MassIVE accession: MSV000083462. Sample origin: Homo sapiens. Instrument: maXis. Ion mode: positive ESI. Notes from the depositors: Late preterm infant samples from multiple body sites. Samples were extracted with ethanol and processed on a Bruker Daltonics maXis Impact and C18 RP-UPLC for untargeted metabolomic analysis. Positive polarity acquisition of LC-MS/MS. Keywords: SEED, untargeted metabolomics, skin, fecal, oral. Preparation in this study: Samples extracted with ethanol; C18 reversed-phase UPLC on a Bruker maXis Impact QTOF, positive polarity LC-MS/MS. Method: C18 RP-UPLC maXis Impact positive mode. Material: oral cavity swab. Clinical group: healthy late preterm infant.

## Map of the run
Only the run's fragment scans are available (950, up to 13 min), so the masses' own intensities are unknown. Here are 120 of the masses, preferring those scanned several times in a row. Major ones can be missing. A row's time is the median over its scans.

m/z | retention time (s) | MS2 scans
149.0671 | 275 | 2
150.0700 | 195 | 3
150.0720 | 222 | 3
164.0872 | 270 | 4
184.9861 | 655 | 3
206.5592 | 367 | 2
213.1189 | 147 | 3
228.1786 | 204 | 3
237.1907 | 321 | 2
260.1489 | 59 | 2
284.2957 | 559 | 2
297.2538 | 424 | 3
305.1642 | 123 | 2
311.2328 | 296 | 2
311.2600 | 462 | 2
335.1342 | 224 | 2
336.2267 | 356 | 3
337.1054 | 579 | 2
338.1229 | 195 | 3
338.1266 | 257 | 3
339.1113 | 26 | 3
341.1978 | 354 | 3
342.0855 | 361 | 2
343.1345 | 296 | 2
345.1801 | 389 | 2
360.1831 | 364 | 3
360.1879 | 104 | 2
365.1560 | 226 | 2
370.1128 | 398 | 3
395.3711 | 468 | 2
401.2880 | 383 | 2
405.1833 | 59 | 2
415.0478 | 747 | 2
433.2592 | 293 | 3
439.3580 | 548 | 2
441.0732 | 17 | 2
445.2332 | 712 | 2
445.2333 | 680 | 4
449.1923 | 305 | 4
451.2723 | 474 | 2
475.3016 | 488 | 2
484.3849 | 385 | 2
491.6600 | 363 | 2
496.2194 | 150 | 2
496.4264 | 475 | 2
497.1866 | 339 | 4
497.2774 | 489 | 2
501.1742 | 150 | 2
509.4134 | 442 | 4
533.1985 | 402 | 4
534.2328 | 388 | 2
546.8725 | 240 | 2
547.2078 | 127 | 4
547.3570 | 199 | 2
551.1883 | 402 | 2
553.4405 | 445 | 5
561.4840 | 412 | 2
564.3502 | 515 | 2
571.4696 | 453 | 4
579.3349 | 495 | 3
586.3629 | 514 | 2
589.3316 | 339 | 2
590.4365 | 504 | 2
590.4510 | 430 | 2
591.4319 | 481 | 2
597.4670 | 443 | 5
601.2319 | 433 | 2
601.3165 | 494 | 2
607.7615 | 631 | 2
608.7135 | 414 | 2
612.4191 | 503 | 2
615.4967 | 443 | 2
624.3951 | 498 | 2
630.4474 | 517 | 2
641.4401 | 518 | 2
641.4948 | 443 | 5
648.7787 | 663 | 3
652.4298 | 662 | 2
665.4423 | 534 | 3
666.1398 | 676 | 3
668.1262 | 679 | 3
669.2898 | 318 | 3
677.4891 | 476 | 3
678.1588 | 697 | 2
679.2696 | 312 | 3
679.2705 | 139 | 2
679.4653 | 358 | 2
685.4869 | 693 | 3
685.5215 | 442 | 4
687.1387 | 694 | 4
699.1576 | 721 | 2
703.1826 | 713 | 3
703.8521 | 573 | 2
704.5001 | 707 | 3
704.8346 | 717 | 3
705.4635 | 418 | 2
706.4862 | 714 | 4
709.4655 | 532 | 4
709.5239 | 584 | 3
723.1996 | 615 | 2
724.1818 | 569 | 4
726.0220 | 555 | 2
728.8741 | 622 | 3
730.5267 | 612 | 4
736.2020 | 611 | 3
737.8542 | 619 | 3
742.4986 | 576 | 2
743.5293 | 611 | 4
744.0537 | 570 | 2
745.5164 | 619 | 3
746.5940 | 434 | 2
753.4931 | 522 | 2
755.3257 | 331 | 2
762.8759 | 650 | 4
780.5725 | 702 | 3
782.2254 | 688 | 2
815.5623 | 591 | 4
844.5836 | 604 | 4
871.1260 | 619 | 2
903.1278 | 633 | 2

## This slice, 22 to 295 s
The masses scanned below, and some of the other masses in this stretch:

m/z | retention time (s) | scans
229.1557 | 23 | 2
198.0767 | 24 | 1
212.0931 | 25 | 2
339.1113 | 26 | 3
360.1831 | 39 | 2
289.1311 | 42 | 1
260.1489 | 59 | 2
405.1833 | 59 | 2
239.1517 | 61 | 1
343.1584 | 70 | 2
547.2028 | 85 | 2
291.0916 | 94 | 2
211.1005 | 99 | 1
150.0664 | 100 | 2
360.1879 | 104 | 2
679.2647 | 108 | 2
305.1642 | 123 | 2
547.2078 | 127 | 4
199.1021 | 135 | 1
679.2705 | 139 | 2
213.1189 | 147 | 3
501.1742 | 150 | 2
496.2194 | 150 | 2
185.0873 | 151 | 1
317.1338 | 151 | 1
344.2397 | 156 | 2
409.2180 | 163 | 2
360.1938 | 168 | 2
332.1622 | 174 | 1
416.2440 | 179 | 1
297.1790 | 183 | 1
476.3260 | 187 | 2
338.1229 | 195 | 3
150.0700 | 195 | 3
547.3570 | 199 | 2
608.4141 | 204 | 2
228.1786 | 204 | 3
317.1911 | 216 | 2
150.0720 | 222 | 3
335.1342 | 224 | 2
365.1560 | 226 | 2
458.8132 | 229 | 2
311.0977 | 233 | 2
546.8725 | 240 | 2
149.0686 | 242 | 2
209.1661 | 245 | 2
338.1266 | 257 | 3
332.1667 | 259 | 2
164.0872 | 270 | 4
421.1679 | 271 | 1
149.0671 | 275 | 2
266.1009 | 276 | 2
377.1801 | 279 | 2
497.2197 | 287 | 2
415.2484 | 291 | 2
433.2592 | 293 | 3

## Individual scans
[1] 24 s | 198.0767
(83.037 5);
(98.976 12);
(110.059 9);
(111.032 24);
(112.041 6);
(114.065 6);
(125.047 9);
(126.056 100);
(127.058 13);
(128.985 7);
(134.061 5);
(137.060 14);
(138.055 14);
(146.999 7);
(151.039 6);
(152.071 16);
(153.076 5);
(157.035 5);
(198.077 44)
Best ion formula, uncertain: C9H12NO4+. Estimated probability 0.62.
Annotated peaks:
- 198.077: C9H12NO4+ (precursor)
- 152.071: C8H10NO2+
- 151.039: C8H7O3+
- 138.055: C7H8NO2+
- 137.060: C8H9O2+
- 134.061: C8H8NO+
- 126.056: C6H8NO2+
- 112.041: C5H6NO2+
- 110.059: C6H8NO+

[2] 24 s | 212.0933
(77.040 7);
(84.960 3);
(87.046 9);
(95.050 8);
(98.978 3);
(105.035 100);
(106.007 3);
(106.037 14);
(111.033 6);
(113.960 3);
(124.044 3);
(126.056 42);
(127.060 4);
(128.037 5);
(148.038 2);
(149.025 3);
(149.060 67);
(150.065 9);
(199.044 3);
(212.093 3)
Ion formula C10H14NO4+; adduct and structure open. A better scan would help confirm this. Estimated probability 0.94.
Annotated peaks:
- 212.093: C10H14NO4+ (precursor)
- 149.060: C9H9O2+
- 126.056: C6H8NO2+
- 105.035: C7H5O+
- 95.050: C6H7O+
- 77.040: C6H5+

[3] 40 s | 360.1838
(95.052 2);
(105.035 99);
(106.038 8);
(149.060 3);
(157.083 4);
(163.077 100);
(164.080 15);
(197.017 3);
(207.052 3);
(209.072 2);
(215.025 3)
[M+NH4]+ of C20H22O5; best candidate, uncertain: Di(propylene glycol) dibenzoate, CC(COCC(C)OC(=O)c1ccccc1)OC(=O)c1ccccc1. Estimated probability 0.62. Class: Benzene and substituted derivatives.
Ranked candidates for C20H22O5 [M+NH4]+:
- Di(propylene glycol) dibenzoate, CC(COCC(C)OC(=O)c1ccccc1)OC(=O)c1ccccc1 0.62
- 2-(2-benzoyloxypropoxy)propyl benzoate, CC(COC(=O)c1ccccc1)OCC(C)OC(=O)c1ccccc1 0.14
- 2-(1-benzoyloxypropan-2-yloxy)propyl benzoate, CC(COC(=O)c1ccccc1)OC(C)COC(=O)c1ccccc1 0.06
- 3-(3-benzoyloxypropoxy)propyl benzoate, O=C(OCCCOCCCOC(=O)c1ccccc1)c1ccccc1 0.04
- not listed 0.14
Annotated peaks:
- 163.077: C10H11O2+
- 105.035: C7H5O+

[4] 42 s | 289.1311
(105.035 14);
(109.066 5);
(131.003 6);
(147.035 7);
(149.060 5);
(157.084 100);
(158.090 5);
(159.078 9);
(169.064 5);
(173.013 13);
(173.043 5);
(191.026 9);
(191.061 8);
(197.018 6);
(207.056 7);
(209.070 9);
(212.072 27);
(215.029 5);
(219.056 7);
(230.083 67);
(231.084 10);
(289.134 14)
Best ion formula, uncertain: C14H17N4O3+. Estimated probability 0.82.
Annotated peaks:
- 230.083: C13H12NO3+
- 212.072: C13H10NO2+
- 209.070: C13H9N2O+
- 207.056: C13H7N2O+
- 191.061: C13H7N2+
- 169.064: C12H9O+
- 159.078: C6H11N2O3+
- 149.060: C9H9O2+
- 109.066: C7H9O+
- 105.035: C7H5O+

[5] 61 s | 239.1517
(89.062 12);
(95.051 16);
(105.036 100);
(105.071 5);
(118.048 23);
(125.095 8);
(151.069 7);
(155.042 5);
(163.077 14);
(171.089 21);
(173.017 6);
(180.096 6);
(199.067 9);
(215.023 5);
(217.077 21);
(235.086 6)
Precursor loses C5H8 to 171.089.

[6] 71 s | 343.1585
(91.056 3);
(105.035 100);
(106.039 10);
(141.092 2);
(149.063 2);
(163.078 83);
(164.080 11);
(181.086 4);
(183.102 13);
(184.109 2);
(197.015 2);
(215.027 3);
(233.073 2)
Tentatively Di(propylene glycol) dibenzoate, CC(COCC(C)OC(=O)c1ccccc1)OC(=O)c1ccccc1 or a related isomer (C20H22O5, [M+H]+). A better scan would help confirm this. Estimated probability 0.70.
Ranked candidates for C20H22O5 [M+H]+:
- Di(propylene glycol) dibenzoate, CC(COCC(C)OC(=O)c1ccccc1)OC(=O)c1ccccc1 0.44
- 3-(3-benzoyloxypropoxy)propyl benzoate, O=C(OCCCOCCCOC(=O)c1ccccc1)c1ccccc1 0.20
- 2-(2-benzoyloxypropoxy)propyl benzoate, CC(COC(=O)c1ccccc1)OCC(C)OC(=O)c1ccccc1 0.12
- 3-(2-benzoyloxypropoxy)propyl benzoate, CC(COCCCOC(=O)c1ccccc1)OC(=O)c1ccccc1 0.09
- not listed 0.15
Annotated peaks:
- 183.102: C10H15O3+
- 181.086: C10H13O3+
- 105.035: C7H5O+

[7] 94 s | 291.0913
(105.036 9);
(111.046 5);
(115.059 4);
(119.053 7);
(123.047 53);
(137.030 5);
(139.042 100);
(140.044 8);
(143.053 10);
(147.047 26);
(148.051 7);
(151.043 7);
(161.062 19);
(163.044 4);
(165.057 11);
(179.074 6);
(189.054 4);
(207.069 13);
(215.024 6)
Candidate ion formulas, none certain: C13H15N4O2S+, score 0.56. Top candidate: [M+H]+ of C13H14N4O2S. Under C13H15N4O2S+: fragment formulas: 147.047 C6H11O2S+, 143.053 C7H11OS+, 119.053 C5H11OS+, 115.059 C6H11S+, 111.046 C6H7O2+, 105.036 C4H9OS+.

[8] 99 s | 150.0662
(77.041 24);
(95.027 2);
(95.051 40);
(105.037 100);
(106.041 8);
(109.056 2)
C7H8N3O+; most likely C7H7N3O as [M+H]+. No structure assigned. Some main peaks are unassigned, so the spectrum may be mixed.

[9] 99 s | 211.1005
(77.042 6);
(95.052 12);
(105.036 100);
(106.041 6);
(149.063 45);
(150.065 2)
Candidate ion formulas, none certain: C8H19O4S+, score 0.22.

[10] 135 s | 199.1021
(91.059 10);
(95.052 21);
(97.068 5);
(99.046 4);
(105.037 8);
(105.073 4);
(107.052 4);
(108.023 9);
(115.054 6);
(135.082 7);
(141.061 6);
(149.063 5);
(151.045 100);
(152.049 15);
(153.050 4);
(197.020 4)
Likely calcium adduct ion: CaC9H19O2+. Estimated probability 0.57.

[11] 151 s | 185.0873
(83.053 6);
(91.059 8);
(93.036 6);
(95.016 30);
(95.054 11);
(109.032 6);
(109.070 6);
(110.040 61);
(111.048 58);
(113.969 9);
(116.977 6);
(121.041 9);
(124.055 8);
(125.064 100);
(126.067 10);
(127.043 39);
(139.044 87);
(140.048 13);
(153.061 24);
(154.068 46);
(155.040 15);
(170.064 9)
Precursor loses CH4O to 153.061, C2H6O to 139.044.

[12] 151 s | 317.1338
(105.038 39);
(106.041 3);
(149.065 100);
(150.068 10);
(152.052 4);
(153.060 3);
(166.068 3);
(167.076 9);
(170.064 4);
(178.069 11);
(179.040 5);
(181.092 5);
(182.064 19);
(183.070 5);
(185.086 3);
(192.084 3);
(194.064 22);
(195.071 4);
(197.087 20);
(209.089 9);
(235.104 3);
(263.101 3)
Candidate ion formulas, none certain: C17H21N2O2S+, score 0.13.

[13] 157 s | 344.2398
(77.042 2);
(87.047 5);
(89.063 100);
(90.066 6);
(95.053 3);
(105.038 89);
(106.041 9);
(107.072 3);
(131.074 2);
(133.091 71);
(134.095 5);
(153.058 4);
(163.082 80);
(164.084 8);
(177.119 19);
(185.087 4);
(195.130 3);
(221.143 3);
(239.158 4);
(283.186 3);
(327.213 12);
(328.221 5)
Best ion formula, uncertain: C18H34NO5+. The call may need more than this one scan. Some main peaks are unassigned, so the spectrum may be mixed.

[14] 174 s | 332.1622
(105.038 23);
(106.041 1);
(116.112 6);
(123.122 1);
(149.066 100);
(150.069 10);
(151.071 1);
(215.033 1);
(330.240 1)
Best ion formula, uncertain: C16H27ClNO4+. A better scan would help confirm this. Some main peaks are unassigned, so the spectrum may be mixed.

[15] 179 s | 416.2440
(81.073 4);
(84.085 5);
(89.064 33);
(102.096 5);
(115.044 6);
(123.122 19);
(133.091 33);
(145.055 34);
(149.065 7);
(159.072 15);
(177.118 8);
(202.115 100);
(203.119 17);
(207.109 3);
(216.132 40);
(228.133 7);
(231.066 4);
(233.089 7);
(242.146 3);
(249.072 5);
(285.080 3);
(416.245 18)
Best ion formula, uncertain: C24H34NO5+. The call may need more than this one scan. Some main peaks are unassigned, so the spectrum may be mixed.

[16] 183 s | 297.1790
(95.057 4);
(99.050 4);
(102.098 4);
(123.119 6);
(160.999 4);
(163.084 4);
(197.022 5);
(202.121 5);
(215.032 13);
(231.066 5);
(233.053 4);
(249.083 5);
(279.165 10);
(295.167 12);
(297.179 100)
Best ion formula, uncertain: C15H25N2O4+. A better scan would help confirm this.

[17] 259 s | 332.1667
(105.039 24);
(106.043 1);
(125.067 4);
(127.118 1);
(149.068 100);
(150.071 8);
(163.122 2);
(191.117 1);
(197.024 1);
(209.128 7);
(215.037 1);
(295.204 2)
Best ion formula, uncertain: C16H27ClNO4+. A better scan would help confirm this. Estimated probability 0.80.

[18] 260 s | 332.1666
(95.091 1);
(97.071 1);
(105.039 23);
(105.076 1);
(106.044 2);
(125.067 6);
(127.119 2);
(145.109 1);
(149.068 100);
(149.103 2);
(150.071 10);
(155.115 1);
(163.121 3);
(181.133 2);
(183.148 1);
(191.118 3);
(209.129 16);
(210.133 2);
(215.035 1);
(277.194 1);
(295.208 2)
Best ion formula, uncertain: C16H27ClNO4+. A better scan would help confirm this. Estimated probability 0.79.
Annotated peaks:
- 209.129: C10H22ClO2+

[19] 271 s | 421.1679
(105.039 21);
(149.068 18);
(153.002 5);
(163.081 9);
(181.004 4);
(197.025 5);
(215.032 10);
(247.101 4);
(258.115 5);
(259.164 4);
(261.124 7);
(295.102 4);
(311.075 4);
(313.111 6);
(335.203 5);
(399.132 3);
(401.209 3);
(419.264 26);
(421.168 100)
Best ion formula, uncertain: C23H26NaO6+. Another ion of the same compound would help confirm this.

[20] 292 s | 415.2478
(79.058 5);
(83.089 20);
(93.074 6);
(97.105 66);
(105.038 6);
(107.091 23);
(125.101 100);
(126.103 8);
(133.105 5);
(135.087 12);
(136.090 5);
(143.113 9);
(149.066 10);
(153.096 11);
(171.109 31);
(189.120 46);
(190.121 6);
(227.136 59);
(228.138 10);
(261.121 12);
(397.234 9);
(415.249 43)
Best ion formula, uncertain: C23H36NaO5+. Another ion of the same compound would help confirm this. Some main peaks are unassigned, so the spectrum may be mixed.

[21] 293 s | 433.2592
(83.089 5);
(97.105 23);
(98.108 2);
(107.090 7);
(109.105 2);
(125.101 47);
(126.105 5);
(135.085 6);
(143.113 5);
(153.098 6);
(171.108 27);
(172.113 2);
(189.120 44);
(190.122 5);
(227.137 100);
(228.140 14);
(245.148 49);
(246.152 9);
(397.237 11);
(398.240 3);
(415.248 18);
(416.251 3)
Precursor loses H2O to 415.248, 2 H2O to 397.237.

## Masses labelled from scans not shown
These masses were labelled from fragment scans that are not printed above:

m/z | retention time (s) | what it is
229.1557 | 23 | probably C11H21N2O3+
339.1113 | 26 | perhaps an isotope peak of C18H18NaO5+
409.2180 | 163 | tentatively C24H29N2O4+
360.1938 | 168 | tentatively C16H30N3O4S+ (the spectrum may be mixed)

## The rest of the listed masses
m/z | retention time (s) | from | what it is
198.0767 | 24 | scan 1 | tentatively C9H12NO4+
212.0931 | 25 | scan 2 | probably C10H14NO4+
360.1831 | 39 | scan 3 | tentatively Di(propylene glycol) dibenzoate, C20H22O5 [M+NH4]+, usually a lab contaminant
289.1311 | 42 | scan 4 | tentatively C14H17N4O3+
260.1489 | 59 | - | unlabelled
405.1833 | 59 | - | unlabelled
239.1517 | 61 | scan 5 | unlabelled
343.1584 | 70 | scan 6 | tentatively Di(propylene glycol) dibenzoate or an isomer, C20H22O5 [M+H]+, usually a lab contaminant
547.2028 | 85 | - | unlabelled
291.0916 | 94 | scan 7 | unlabelled
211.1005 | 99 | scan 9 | unlabelled
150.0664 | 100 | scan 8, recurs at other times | probably C7H7N3O [M+H]+ (the spectrum may be mixed) (perhaps background, or a peak's tail)
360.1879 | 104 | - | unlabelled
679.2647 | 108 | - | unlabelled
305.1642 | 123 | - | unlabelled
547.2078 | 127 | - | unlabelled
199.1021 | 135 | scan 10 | probably a calcium adduct ion
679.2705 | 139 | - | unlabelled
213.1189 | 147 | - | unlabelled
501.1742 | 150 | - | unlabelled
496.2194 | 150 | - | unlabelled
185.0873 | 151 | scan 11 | unlabelled
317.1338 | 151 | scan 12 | unlabelled
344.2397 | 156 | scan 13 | tentatively C18H34NO5+ (the spectrum may be mixed), in a PEG-type series, so probably a contaminant
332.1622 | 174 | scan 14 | tentatively C16H27ClNO4+ (the spectrum may be mixed)
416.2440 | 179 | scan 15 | tentatively C24H34NO5+ (the spectrum may be mixed)
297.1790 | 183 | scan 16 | tentatively C15H25N2O4+
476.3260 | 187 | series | likely a PEG-type polymer or detergent, one of a series with steps of C2H4O
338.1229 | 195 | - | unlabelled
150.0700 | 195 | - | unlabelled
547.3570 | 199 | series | likely a PEG-type polymer or detergent, one of a series with steps of C2H4O
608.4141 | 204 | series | likely a PEG-type polymer or detergent, one of a series with steps of C2H4O
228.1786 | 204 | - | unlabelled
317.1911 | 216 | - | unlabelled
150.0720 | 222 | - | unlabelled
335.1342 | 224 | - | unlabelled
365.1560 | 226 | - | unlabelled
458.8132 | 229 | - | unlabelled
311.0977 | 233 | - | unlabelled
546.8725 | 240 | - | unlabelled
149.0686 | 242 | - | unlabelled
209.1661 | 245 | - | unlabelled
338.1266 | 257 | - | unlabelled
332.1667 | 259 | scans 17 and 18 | tentatively C16H27ClNO4+
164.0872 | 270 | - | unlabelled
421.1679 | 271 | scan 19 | tentatively C23H26NaO6+
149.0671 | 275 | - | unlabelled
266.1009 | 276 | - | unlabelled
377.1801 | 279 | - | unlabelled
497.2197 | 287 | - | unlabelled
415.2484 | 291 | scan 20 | tentatively C23H36NaO5+ (the spectrum may be mixed)
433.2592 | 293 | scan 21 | unlabelled